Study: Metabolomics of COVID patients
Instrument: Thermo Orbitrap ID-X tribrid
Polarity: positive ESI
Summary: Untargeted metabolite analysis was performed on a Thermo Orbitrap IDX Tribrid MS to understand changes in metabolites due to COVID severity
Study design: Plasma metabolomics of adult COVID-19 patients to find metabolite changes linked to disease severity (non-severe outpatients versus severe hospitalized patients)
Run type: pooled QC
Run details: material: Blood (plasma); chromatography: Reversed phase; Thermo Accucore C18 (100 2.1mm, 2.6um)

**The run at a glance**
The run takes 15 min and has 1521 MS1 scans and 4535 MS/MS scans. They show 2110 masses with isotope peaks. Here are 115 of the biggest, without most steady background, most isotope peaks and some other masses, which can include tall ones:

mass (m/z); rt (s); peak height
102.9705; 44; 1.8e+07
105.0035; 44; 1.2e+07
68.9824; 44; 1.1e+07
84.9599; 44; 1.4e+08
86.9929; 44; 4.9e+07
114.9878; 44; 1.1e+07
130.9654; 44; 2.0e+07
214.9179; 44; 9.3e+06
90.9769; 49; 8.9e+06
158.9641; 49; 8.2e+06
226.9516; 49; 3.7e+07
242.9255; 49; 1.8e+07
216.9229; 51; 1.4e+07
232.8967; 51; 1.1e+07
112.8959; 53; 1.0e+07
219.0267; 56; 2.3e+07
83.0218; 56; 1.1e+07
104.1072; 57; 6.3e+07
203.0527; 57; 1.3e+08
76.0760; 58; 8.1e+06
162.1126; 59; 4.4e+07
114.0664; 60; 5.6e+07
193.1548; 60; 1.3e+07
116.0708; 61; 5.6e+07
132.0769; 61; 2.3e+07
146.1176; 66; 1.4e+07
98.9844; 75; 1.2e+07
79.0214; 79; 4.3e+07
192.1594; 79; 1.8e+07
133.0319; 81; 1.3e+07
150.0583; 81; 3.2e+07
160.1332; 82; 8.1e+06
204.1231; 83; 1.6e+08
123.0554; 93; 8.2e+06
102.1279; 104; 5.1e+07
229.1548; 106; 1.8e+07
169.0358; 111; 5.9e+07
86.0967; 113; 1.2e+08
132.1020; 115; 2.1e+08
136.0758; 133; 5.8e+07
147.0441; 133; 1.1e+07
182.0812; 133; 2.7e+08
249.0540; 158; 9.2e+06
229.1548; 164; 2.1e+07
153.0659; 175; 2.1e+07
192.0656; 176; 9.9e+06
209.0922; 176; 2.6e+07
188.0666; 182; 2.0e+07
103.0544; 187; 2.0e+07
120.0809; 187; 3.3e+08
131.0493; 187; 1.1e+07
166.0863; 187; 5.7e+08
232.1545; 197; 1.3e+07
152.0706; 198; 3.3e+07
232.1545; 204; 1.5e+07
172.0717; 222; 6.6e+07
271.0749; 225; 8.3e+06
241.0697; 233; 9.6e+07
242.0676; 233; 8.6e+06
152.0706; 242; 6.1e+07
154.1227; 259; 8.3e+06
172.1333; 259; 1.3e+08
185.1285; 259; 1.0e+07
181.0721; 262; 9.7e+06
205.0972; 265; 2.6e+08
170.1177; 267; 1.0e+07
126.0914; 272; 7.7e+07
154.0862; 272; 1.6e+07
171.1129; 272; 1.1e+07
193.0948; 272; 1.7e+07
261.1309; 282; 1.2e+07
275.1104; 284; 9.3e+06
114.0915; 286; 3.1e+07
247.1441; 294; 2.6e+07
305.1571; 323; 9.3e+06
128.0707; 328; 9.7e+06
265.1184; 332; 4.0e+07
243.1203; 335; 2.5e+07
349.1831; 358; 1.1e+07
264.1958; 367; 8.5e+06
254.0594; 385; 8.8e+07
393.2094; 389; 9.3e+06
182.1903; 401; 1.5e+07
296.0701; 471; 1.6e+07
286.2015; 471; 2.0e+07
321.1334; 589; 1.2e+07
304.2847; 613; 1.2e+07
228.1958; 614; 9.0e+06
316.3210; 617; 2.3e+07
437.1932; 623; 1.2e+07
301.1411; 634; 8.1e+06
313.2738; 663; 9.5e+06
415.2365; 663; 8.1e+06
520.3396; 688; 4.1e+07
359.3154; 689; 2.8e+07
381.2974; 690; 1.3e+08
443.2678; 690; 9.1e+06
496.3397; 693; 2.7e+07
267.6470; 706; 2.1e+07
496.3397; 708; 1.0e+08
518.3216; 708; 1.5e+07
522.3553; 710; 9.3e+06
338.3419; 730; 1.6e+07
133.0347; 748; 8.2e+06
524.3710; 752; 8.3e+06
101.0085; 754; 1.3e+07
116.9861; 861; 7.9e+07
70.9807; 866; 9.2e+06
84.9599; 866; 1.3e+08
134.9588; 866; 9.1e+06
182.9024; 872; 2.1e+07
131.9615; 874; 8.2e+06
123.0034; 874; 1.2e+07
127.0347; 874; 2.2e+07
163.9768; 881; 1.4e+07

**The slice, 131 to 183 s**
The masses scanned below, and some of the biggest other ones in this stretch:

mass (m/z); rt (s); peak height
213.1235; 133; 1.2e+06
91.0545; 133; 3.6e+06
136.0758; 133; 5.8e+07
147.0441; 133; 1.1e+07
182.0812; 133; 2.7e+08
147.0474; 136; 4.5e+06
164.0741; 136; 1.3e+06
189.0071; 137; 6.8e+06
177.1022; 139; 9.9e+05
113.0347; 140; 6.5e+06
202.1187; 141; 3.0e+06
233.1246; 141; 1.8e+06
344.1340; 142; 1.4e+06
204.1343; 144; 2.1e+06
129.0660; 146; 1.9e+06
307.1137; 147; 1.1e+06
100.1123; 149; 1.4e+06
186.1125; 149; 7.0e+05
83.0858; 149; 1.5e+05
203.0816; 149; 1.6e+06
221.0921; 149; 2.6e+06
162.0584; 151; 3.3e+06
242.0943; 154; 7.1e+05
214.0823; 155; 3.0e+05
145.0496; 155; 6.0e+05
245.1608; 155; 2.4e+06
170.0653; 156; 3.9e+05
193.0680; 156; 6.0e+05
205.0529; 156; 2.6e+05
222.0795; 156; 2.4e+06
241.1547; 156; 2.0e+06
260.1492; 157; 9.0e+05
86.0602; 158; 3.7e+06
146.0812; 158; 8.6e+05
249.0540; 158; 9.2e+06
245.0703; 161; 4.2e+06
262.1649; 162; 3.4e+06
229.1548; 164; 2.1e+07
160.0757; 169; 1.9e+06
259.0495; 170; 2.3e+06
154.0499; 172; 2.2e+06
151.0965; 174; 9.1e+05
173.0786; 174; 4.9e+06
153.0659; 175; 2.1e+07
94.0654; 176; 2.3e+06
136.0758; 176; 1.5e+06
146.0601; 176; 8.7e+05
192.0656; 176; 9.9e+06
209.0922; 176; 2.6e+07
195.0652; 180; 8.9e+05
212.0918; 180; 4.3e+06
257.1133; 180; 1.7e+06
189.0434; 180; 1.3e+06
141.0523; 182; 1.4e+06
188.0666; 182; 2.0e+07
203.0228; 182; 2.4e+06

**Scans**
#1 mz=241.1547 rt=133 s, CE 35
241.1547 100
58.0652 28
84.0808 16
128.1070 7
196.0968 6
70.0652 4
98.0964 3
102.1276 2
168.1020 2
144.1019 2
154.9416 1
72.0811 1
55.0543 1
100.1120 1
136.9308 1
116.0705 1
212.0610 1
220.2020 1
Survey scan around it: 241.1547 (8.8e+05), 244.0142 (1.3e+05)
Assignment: Composition C12H21N2O3+; not identified further. Estimated probability 1.00. Class: Carboxylic acids and derivatives.
Peak assignments: 58.0652 = C3H8N+ | 70.0652 = C4H8N+ | 84.0808 = C5H10N+ | 98.0964 = C6H12N+ | 102.1276 = C6H16N+ | 128.1070 = C7H14NO+ | 144.1019 = C7H14NO2+ loss of C5H7NO | 168.1020 = C9H14NO2+ loss of C3H7NO | 196.0968 = C10H14NO3+ loss of C2H7N | 241.1547 = precursor

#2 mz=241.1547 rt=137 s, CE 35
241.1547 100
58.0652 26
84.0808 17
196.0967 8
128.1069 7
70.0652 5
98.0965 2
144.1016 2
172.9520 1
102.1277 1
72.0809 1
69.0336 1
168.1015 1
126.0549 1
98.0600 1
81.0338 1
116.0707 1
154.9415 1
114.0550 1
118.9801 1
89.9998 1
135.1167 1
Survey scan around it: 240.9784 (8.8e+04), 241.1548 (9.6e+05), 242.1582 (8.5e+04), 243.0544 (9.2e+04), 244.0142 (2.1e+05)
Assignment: Composition C12H21N2O3+; not identified further. Estimated probability 1.00. Class: Carboxylic acids and derivatives.
Peak assignments: 58.0652 = C3H8N+ | 69.0336 = C4H5O+ | 70.0652 = C4H8N+ | 72.0809 = C4H10N+ | 84.0808 = C5H10N+ | 98.0965 = C6H12N+ | 102.1277 = C6H16N+ | 128.1069 = C7H14NO+ | 144.1016 = C7H14NO2+ loss of C5H7NO | 168.1015 = C9H14NO2+ loss of C3H7NO | 196.0967 = C10H14NO3+ loss of C2H7N | 241.1547 = precursor

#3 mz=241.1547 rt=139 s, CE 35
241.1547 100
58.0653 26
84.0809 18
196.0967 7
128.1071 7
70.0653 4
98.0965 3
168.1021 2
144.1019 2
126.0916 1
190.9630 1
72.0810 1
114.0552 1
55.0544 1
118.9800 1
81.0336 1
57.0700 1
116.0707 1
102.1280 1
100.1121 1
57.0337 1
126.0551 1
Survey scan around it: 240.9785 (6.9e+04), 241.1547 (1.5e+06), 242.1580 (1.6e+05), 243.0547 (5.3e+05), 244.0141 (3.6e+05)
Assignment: Composition C12H21N2O3+; not identified further. Estimated probability 1.00. Class: Carboxylic acids and derivatives.
Peak assignments: 58.0653 = C3H8N+ | 70.0653 = C4H8N+ | 84.0809 = C5H10N+ | 98.0965 = C6H12N+ | 126.0916 = C7H12NO+ | 128.1071 = C7H14NO+ | 144.1019 = C7H14NO2+ loss of C5H7NO | 168.1021 = C9H14NO2+ loss of C3H7NO | 196.0967 = C10H14NO3+ loss of C2H7N | 241.1547 = precursor

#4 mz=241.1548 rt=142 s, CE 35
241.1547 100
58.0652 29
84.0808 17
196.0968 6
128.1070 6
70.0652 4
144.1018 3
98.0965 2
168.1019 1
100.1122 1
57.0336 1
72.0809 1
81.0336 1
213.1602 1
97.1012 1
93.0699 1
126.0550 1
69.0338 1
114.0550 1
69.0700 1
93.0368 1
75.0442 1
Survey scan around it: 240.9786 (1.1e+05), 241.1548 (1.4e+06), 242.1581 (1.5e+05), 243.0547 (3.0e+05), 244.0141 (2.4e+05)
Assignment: Composition C12H21N2O3+; not identified further. Estimated probability 1.00. Class: Carboxylic acids and derivatives.
Peak assignments: 58.0652 = C3H8N+ | 70.0652 = C4H8N+ | 84.0808 = C5H10N+ | 98.0965 = C6H12N+ | 128.1070 = C7H14NO+ | 144.1018 = C7H14NO2+ loss of C5H7NO | 168.1019 = C9H14NO2+ loss of C3H7NO | 196.0968 = C10H14NO3+ loss of C2H7N | 241.1547 = precursor

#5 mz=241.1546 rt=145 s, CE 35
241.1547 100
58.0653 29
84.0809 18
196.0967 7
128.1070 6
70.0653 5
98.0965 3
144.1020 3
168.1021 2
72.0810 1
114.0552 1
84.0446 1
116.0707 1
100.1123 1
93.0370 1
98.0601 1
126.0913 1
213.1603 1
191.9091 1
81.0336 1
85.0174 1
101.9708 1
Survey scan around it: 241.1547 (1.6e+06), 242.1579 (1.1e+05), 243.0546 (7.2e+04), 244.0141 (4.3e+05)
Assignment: Composition C12H21N2O3+; not identified further. Estimated probability 1.00. Class: Carboxylic acids and derivatives.
Peak assignments: 58.0653 = C3H8N+ | 70.0653 = C4H8N+ | 84.0809 = C5H10N+ | 98.0965 = C6H12N+ | 128.1070 = C7H14NO+ | 144.1020 = C7H14NO2+ loss of C5H7NO | 168.1021 = C9H14NO2+ loss of C3H7NO | 196.0967 = C10H14NO3+ loss of C2H7N | 241.1547 = precursor

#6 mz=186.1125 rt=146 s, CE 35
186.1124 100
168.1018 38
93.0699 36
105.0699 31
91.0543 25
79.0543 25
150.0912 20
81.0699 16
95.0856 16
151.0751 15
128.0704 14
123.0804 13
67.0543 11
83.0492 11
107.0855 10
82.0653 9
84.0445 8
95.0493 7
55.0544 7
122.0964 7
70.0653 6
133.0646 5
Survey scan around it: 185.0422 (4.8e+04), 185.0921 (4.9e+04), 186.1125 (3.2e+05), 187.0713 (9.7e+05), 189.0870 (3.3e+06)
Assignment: Composition C9H16NO3+; not identified further. Estimated probability 0.97.
Peak assignments: 55.0544 = C4H7+ | 67.0543 = C5H7+ | 70.0653 = C4H8N+ | 79.0543 = C6H7+ | 81.0699 = C6H9+ | 82.0653 = C5H8N+ | 83.0492 = C5H7O+ | 84.0445 = C4H6NO+ | 91.0543 = C7H7+ | 93.0699 = C7H9+ loss of C2H7NO3 | 95.0493 = C6H7O+ loss of C3H9NO2 | 95.0856 = C7H11+ loss of C2H5NO3 | 105.0699 = C8H9+ | 107.0855 = C8H11+ loss of CH5NO3 | 122.0964 = C8H12N+ loss of CH2O2 + H2O | 123.0804 = C8H11O+ loss of CH5NO2 | 128.0704 = C6H10NO2+ loss of C3H6O | 133.0646 = C9H9O+ loss of 2 H2O + NH3 | 150.0912 = C9H12NO+ loss of 2 H2O | 151.0751 = C9H11O2+ loss of H2O + NH3 | 168.1018 = C9H14NO2+ loss of H2O | 186.1124 = precursor

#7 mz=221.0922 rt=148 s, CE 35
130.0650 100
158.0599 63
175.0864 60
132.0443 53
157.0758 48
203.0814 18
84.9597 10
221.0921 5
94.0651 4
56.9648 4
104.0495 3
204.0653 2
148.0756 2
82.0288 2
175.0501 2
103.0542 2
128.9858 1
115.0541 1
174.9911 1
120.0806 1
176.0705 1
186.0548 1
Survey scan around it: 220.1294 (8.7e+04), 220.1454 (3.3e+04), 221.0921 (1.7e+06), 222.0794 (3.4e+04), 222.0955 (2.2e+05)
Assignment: Likely formula C11H12N2O3 ([M+H]+, ion C11H13N2O3+). Estimated probability 0.98. Class: Indoles and derivatives.
Possible structures for C11H12N2O3 [M+H]+ (probability): 0.39 Oxindolylalanine, NC(CC1C(=O)Nc2ccccc21)C(=O)O | 0.05 2-amino-3-(3-hydroxyindol-3-yl)propanoic acid, NC(CC1(O)C=Nc2ccccc21)C(=O)O | 0.04 2-(3-amino-2-oxo-3,4-dihydro-1H-quinolin-4-yl)acetic acid, NC1C(=O)Nc2ccccc2C1CC(=O)O | 0.03 NC1CC2(O)C(O)c3ccccc3N2C1=O (in silico) | 0.49 something else
Peak assignments: 94.0651 = C6H8N+ | 130.0650 = C9H8N+ loss of C2H5NO3 | 132.0443 = C8H6NO+ loss of C3H7NO2 | 157.0758 = C10H9N2+ loss of CH2O2 + H2O | 158.0599 = C10H8NO+ loss of CH5NO2 | 175.0864 = C10H11N2O+ loss of CH2O2 | 203.0814 = C11H11N2O2+ loss of H2O | 221.0921 = precursor

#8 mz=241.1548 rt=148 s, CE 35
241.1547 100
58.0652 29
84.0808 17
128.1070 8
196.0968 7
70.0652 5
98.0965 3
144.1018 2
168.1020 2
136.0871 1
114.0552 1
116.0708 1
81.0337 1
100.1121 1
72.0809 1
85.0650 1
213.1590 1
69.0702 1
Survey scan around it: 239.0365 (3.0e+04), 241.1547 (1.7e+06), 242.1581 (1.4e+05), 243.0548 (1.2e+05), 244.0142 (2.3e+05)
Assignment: Composition C12H21N2O3+; not identified further. Estimated probability 1.00. Class: Carboxylic acids and derivatives.
Peak assignments: 58.0652 = C3H8N+ | 70.0652 = C4H8N+ | 84.0808 = C5H10N+ | 98.0965 = C6H12N+ | 114.0552 = C5H8NO2+ | 128.1070 = C7H14NO+ | 144.1018 = C7H14NO2+ loss of C5H7NO | 168.1020 = C9H14NO2+ loss of C3H7NO | 196.0968 = C10H14NO3+ loss of C2H7N | 241.1547 = precursor

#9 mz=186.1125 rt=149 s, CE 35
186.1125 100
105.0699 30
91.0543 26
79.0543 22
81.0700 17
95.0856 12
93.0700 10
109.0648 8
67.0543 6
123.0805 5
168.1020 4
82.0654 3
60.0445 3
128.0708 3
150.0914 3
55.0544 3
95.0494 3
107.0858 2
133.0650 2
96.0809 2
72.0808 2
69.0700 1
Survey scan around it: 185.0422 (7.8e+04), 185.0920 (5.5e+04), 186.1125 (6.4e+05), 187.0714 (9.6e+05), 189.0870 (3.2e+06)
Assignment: Composition C9H16NO3+; not identified further. Estimated probability 0.97.
Peak assignments: 55.0544 = C4H7+ | 60.0445 = C2H6NO+ | 67.0543 = C5H7+ | 69.0700 = C5H9+ | 72.0808 = C4H10N+ | 79.0543 = C6H7+ | 81.0700 = C6H9+ | 82.0654 = C5H8N+ | 91.0543 = C7H7+ | 93.0700 = C7H9+ loss of C2H7NO3 | 95.0494 = C6H7O+ loss of C3H9NO2 | 95.0856 = C7H11+ loss of C2H5NO3 | 96.0809 = C6H10N+ loss of C3H6O3 | 105.0699 = C8H9+ | 107.0858 = C8H11+ loss of CH5NO3 | 109.0648 = C7H9O+ loss of C2H7NO2 | 123.0805 = C8H11O+ loss of CH5NO2 | 128.0708 = C6H10NO2+ loss of C3H6O | 133.0650 = C9H9O+ loss of 2 H2O + NH3 | 150.0914 = C9H12NO+ loss of 2 H2O | 168.1020 = C9H14NO2+ loss of H2O | 186.1125 = precursor

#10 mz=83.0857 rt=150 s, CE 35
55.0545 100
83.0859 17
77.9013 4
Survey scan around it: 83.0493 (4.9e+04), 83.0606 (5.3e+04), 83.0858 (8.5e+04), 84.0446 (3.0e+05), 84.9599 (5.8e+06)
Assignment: Composition C6H11+; not identified further. Another ion of the same compound would help confirm this. Estimated probability 0.93.
Peak assignments: 55.0545 = C4H7+ loss of C2H4 | 83.0859 = precursor

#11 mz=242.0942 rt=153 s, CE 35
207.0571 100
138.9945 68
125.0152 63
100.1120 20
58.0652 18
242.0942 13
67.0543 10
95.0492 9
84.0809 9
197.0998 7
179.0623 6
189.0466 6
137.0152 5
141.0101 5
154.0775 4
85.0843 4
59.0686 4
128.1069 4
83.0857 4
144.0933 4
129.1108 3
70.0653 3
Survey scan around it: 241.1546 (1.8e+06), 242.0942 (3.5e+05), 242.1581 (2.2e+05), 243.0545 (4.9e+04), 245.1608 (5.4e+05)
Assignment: Likely formula C12H13ClO2 ([M+NH4]+, ion C12H17ClNO2+). Estimated probability 0.99.
Possible structures for C12H13ClO2 [M+NH4]+ (probability): 0.47 2-(2-chlorophenyl)-2-hydroxycyclohexan-1-one, O=C1CCCCC1(O)c1ccccc1Cl | 0.07 (2-chlorophenyl)-(1-hydroxycyclopentyl)methanone, O=C(c1ccccc1Cl)C1(O)CCCC1 | 0.46 something else
Peak assignments: 67.0543 = C5H7+ | 95.0492 = C6H7O+ | 125.0152 = C7H6Cl+ | 137.0152 = C8H6Cl+ | 138.9945 = C7H4ClO+ | 141.0101 = C7H6ClO+ | 179.0623 = C11H12Cl+ loss of CH5NO2 | 189.0466 = C12H10Cl+ loss of 2 H2O + NH3 | 207.0571 = C12H12ClO+ loss of H2O + NH3 | 242.0942 = precursor

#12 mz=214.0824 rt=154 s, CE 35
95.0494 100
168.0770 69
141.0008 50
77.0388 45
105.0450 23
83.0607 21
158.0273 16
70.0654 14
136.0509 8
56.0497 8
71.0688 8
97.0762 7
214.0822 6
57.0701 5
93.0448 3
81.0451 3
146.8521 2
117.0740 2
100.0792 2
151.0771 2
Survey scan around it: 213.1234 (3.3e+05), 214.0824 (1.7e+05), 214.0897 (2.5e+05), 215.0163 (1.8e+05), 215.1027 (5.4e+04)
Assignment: Likely formula C8H11N3O4 ([M+H]+, ion C8H12N3O4+). Estimated probability 0.93. Class: Carboxylic acids and derivatives.
Possible structures for C8H11N3O4 [M+H]+ (probability): 0.11 3-(1H-imidazol-5-yl)-2-(methoxycarbonylamino)propanoic acid, COC(=O)NC(Cc1cnc[nH]1)C(=O)O | 0.05 2-(methoxycarbonylamino)-3-pyrazol-1-ylpropanoic acid, COC(=O)NC(Cn1cccn1)C(=O)O | 0.84 something else
Peak assignments: 56.0497 = C3H6N+ | 57.0701 = C4H9+ | 70.0654 = C4H8N+ | 77.0388 = C6H5+ | 83.0607 = C4H7N2+ | 95.0494 = C6H7O+ | 97.0762 = C5H9N2+ | 105.0450 = C6H5N2+ | 136.0509 = C6H6N3O+ loss of C2H6O3 | 168.0770 = C7H10N3O2+ loss of CH2O2 | 214.0822 = precursor

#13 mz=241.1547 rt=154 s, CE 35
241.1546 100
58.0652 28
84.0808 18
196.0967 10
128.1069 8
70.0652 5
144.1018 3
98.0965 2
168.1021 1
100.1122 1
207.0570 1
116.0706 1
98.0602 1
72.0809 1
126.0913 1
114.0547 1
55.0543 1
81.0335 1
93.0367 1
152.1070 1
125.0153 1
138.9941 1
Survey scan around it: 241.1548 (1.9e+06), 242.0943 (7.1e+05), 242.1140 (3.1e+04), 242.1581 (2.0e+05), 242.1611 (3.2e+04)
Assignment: Composition C12H21N2O3+; not identified further. Estimated probability 1.00. Class: Carboxylic acids and derivatives.
Peak assignments: 58.0652 = C3H8N+ | 70.0652 = C4H8N+ | 84.0808 = C5H10N+ | 98.0965 = C6H12N+ | 100.1122 = C6H14N+ | 128.1069 = C7H14NO+ | 144.1018 = C7H14NO2+ loss of C5H7NO | 168.1021 = C9H14NO2+ loss of C3H7NO | 196.0967 = C10H14NO3+ loss of C2H7N | 241.1546 = precursor

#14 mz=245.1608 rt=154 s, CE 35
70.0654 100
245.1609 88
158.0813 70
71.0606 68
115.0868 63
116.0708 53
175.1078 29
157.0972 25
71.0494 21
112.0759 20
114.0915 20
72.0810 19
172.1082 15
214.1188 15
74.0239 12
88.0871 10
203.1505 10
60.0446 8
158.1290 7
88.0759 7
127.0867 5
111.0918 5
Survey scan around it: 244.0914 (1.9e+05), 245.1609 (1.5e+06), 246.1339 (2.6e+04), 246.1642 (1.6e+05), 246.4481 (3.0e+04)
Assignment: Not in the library, but it fragments like Symmetric dimethylarginine (CN=C(NC)NCCCC(N)C(=O)O) offset by +42.0106 = +C2H2O. Formula C10H20N4O3, [M+H]+. Treat the relationship as a lead only.
Peak assignments: 70.0654 = C4H8N+ | 71.0494 = C4H7O+ | 71.0606 = C3H7N2+ | 72.0810 = C4H10N+ | 88.0759 = C4H10NO+ | 88.0871 = C3H10N3+ | 112.0759 = C6H10NO+ | 114.0915 = C6H12NO+ | 115.0868 = C5H11N2O+ | 116.0708 = C5H10NO2+ | 127.0867 = C6H11N2O+ | 157.0972 = C7H13N2O2+ loss of C3H8N2O | 158.0813 = C7H12NO3+ loss of C3H9N3 | 158.1290 = C7H16N3O+ loss of C3H5NO2 | 172.1082 = C7H14N3O2+ loss of C3H7NO | 175.1078 = C7H15N2O3+ loss of C3H6N2 | 203.1505 = C8H19N4O2+ loss of C2H2O | 214.1188 = C9H16N3O3+ loss of CH5N | 245.1609 = precursor

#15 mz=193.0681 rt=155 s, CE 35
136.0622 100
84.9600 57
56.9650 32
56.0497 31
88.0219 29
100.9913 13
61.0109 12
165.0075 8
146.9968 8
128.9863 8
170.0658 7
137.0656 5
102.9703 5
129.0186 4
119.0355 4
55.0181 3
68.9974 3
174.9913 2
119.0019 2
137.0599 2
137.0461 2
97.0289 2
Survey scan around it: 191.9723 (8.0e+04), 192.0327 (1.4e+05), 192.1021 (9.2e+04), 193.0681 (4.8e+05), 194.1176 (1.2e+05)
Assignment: Low-mass fragments fit 56.0497 C3H6N+.

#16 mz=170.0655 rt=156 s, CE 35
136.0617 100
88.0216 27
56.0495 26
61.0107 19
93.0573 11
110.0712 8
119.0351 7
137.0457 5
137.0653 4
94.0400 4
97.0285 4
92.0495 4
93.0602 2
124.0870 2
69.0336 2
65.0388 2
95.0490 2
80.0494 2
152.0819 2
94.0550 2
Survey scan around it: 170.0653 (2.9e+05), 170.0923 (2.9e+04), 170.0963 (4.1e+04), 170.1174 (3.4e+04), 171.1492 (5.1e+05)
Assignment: Low-mass fragments fit 136.0617 C5H6N5+. Possible markers: 136.0617 (protonated adenine).

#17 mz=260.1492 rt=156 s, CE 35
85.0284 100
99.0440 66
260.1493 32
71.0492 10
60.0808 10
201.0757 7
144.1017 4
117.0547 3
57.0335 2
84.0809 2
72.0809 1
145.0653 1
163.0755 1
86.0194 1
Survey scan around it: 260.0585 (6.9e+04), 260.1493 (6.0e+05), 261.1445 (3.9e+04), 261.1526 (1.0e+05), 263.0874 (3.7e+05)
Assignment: [M+H]+ of CAR 5:1;O, C12H21NO5 (rule-based lipid annotation).
Peak assignments: 60.0808 = C3H10N+ | 71.0492 = C4H7O+ | 85.0284 = C4H5O2+ | 99.0440 = C5H7O2+ | 144.1017 = C7H14NO2+ | 201.0757 = C9H13O5+ loss of C3H9N | 260.1493 = precursor

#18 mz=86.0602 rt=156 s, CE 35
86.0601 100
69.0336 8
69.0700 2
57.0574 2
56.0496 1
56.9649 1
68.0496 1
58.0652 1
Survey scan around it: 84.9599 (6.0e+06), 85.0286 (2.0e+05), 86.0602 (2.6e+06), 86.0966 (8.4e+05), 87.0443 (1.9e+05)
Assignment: Composition C4H8NO+; not identified further. Estimated probability 1.00.
Peak assignments: 56.0496 = C3H6N+ loss of CH2O | 58.0652 = C3H8N+ loss of CO | 68.0496 = C4H6N+ loss of H2O | 69.0336 = C4H5O+ loss of NH3 | 86.0601 = precursor

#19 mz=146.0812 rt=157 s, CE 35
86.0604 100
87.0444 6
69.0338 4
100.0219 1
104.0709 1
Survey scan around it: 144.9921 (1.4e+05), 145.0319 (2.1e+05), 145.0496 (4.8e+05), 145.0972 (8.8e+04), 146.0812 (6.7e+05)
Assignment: Composition C6H12NO3+; not identified further. Estimated probability 1.00.
Peak assignments: 86.0604 = C4H8NO+ loss of C2H4O2 | 87.0444 = C4H7O2+ loss of C2H5NO

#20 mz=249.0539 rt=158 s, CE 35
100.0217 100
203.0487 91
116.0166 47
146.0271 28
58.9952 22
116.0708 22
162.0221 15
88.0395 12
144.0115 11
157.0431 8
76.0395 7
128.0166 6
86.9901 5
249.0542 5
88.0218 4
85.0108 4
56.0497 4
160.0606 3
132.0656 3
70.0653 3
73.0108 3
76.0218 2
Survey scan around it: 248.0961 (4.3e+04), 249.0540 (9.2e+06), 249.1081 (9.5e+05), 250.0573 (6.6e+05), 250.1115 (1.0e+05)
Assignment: Likely formula C8H12N2O5S ([M+H]+, ion C8H13N2O5S+). Estimated probability 0.99. Class: Carboxylic acids and derivatives.
Possible structures for C8H12N2O5S [M+H]+ (probability): 0.17 CC1(C(=O)O)NC(C(=O)NCC(=O)O)CS1 (in silico) | 0.03 O=C(O)CNC(=O)C1CSCC(C(=O)O)N1 (in silico) | 0.80 something else
Peak assignments: 58.9952 = C2H3S+ | 76.0395 = C2H6NO2+ | 86.9901 = C3H3OS+ | 88.0395 = C3H6NO2+ | 100.0217 = C4H6NS+ | 116.0166 = C4H6NOS+ | 116.0708 = C5H10NO2+ | 128.0166 = C5H6NOS+ | 144.0115 = C5H6NO2S+ | 146.0271 = C5H8NO2S+ | 157.0431 = C6H9N2OS+ loss of C2H4O4 | 162.0221 = C5H8NO3S+ loss of C3H5NO2 | 203.0487 = C7H11N2O3S+ loss of CH2O2 | 249.0542 = precursor

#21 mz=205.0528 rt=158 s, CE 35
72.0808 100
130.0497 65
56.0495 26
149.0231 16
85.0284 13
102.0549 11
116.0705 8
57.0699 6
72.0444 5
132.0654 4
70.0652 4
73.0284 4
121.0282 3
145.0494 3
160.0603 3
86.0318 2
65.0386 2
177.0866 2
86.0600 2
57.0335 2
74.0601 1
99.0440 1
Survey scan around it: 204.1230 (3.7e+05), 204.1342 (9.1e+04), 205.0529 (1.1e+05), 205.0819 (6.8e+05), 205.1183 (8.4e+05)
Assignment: Best ion formula, uncertain: C8H13O4S+. Another ion of the same compound would help confirm this. Some main peaks are unassigned, so the spectrum may be mixed. The spectrum may be mixed.

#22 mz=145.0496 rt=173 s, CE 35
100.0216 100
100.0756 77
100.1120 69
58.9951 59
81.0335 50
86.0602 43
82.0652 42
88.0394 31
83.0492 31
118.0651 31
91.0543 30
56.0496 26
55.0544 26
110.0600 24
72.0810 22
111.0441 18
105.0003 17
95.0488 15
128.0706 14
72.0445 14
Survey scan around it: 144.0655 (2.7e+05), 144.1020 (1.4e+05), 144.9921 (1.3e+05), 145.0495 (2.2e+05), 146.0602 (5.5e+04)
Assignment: Composition C6H9O4+; not identified further. This scan alone may not settle the call. Some main peaks are unassigned, so the spectrum may be mixed.

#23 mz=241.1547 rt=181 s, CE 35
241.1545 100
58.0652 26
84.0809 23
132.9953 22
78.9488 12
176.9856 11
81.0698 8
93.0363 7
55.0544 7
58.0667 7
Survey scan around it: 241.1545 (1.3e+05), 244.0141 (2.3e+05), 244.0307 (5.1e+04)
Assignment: Best ion formula, uncertain: C12H21N2O3+. Estimated probability 0.86.
Peak assignments: 55.0544 = C4H7+ | 58.0652 = C3H8N+ | 81.0698 = C6H9+ | 84.0809 = C5H10N+ | 241.1545 = precursor

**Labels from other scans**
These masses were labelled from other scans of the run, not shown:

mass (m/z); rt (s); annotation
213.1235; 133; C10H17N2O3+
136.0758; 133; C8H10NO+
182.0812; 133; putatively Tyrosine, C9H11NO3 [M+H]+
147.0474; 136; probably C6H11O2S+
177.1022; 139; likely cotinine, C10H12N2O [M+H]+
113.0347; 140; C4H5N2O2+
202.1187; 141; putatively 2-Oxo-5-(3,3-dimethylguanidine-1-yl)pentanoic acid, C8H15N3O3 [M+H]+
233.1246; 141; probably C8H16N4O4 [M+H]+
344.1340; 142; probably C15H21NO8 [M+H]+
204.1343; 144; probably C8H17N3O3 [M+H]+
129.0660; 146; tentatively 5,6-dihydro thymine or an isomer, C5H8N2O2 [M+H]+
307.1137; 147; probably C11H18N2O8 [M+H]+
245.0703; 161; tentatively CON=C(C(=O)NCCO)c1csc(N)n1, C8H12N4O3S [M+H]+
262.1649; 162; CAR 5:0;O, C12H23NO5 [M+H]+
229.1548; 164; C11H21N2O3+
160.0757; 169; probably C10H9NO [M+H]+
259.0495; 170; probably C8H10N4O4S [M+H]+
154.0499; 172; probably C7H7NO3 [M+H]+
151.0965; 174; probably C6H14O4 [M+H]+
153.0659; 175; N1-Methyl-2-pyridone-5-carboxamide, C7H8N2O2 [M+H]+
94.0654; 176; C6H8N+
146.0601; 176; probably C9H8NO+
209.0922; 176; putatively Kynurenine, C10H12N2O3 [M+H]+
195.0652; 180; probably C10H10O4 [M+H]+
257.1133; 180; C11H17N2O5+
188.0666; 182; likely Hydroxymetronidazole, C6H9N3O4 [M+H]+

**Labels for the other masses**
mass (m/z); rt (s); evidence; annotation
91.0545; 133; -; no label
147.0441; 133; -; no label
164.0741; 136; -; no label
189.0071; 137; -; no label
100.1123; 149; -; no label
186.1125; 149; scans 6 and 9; C9H16NO3+
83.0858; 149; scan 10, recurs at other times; probably C6H11+ (perhaps background, or a peak's tail)
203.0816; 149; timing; probably [M+H-H2O]+ of the molecule that gives 221.0921 (C11H12N2O3)
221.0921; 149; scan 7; probably C11H12N2O3 [M+H]+
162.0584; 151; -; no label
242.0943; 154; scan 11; probably C12H13ClO2 [M+NH4]+
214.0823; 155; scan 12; probably C8H11N3O4 [M+H]+
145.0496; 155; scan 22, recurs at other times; probably C6H9O4+ (the spectrum may be mixed) (perhaps background, or a peak's tail)
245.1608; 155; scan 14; probably C10H20N4O3 [M+H]+
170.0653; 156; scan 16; no label
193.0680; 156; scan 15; no label
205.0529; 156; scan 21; tentatively C8H13O4S+ (the spectrum may be mixed)
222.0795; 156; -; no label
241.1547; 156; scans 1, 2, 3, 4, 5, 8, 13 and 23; C12H21N2O3+
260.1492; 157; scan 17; CAR 5:1;O, C12H21NO5 [M+H]+
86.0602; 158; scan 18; C4H8NO+
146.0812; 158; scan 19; C6H12NO3+
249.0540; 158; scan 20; probably C8H12N2O5S [M+H]+
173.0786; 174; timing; probably [M+Na]+ of the molecule that gives 151.0965 (C6H14O4)
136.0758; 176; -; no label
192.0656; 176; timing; probably [M+H-NH3]+ of the molecule that gives 209.0922 (putatively Kynurenine)
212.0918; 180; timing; probably [M+NH4]+ of the molecule that gives 195.0652 (C10H10O4)
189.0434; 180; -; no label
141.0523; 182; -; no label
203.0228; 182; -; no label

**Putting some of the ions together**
- At 149 s, 2 masses probably come from one molecule, C11H12N2O3: 221.0921 [M+H]+ and 203.0816 [M+H-H2O]+.
- At 174 s, 2 masses probably come from one molecule, C6H14O4: 151.0965 [M+H]+ and 173.0786 [M+Na]+.
- At 176 s, 2 masses probably come from one molecule, putatively Kynurenine (C10H12N2O3): 209.0922 [M+H]+ and 192.0656 [M+H-NH3]+.
- At 180 s, 2 masses probably come from one molecule, C10H10O4: 195.0652 [M+H]+ and 212.0918 [M+NH4]+.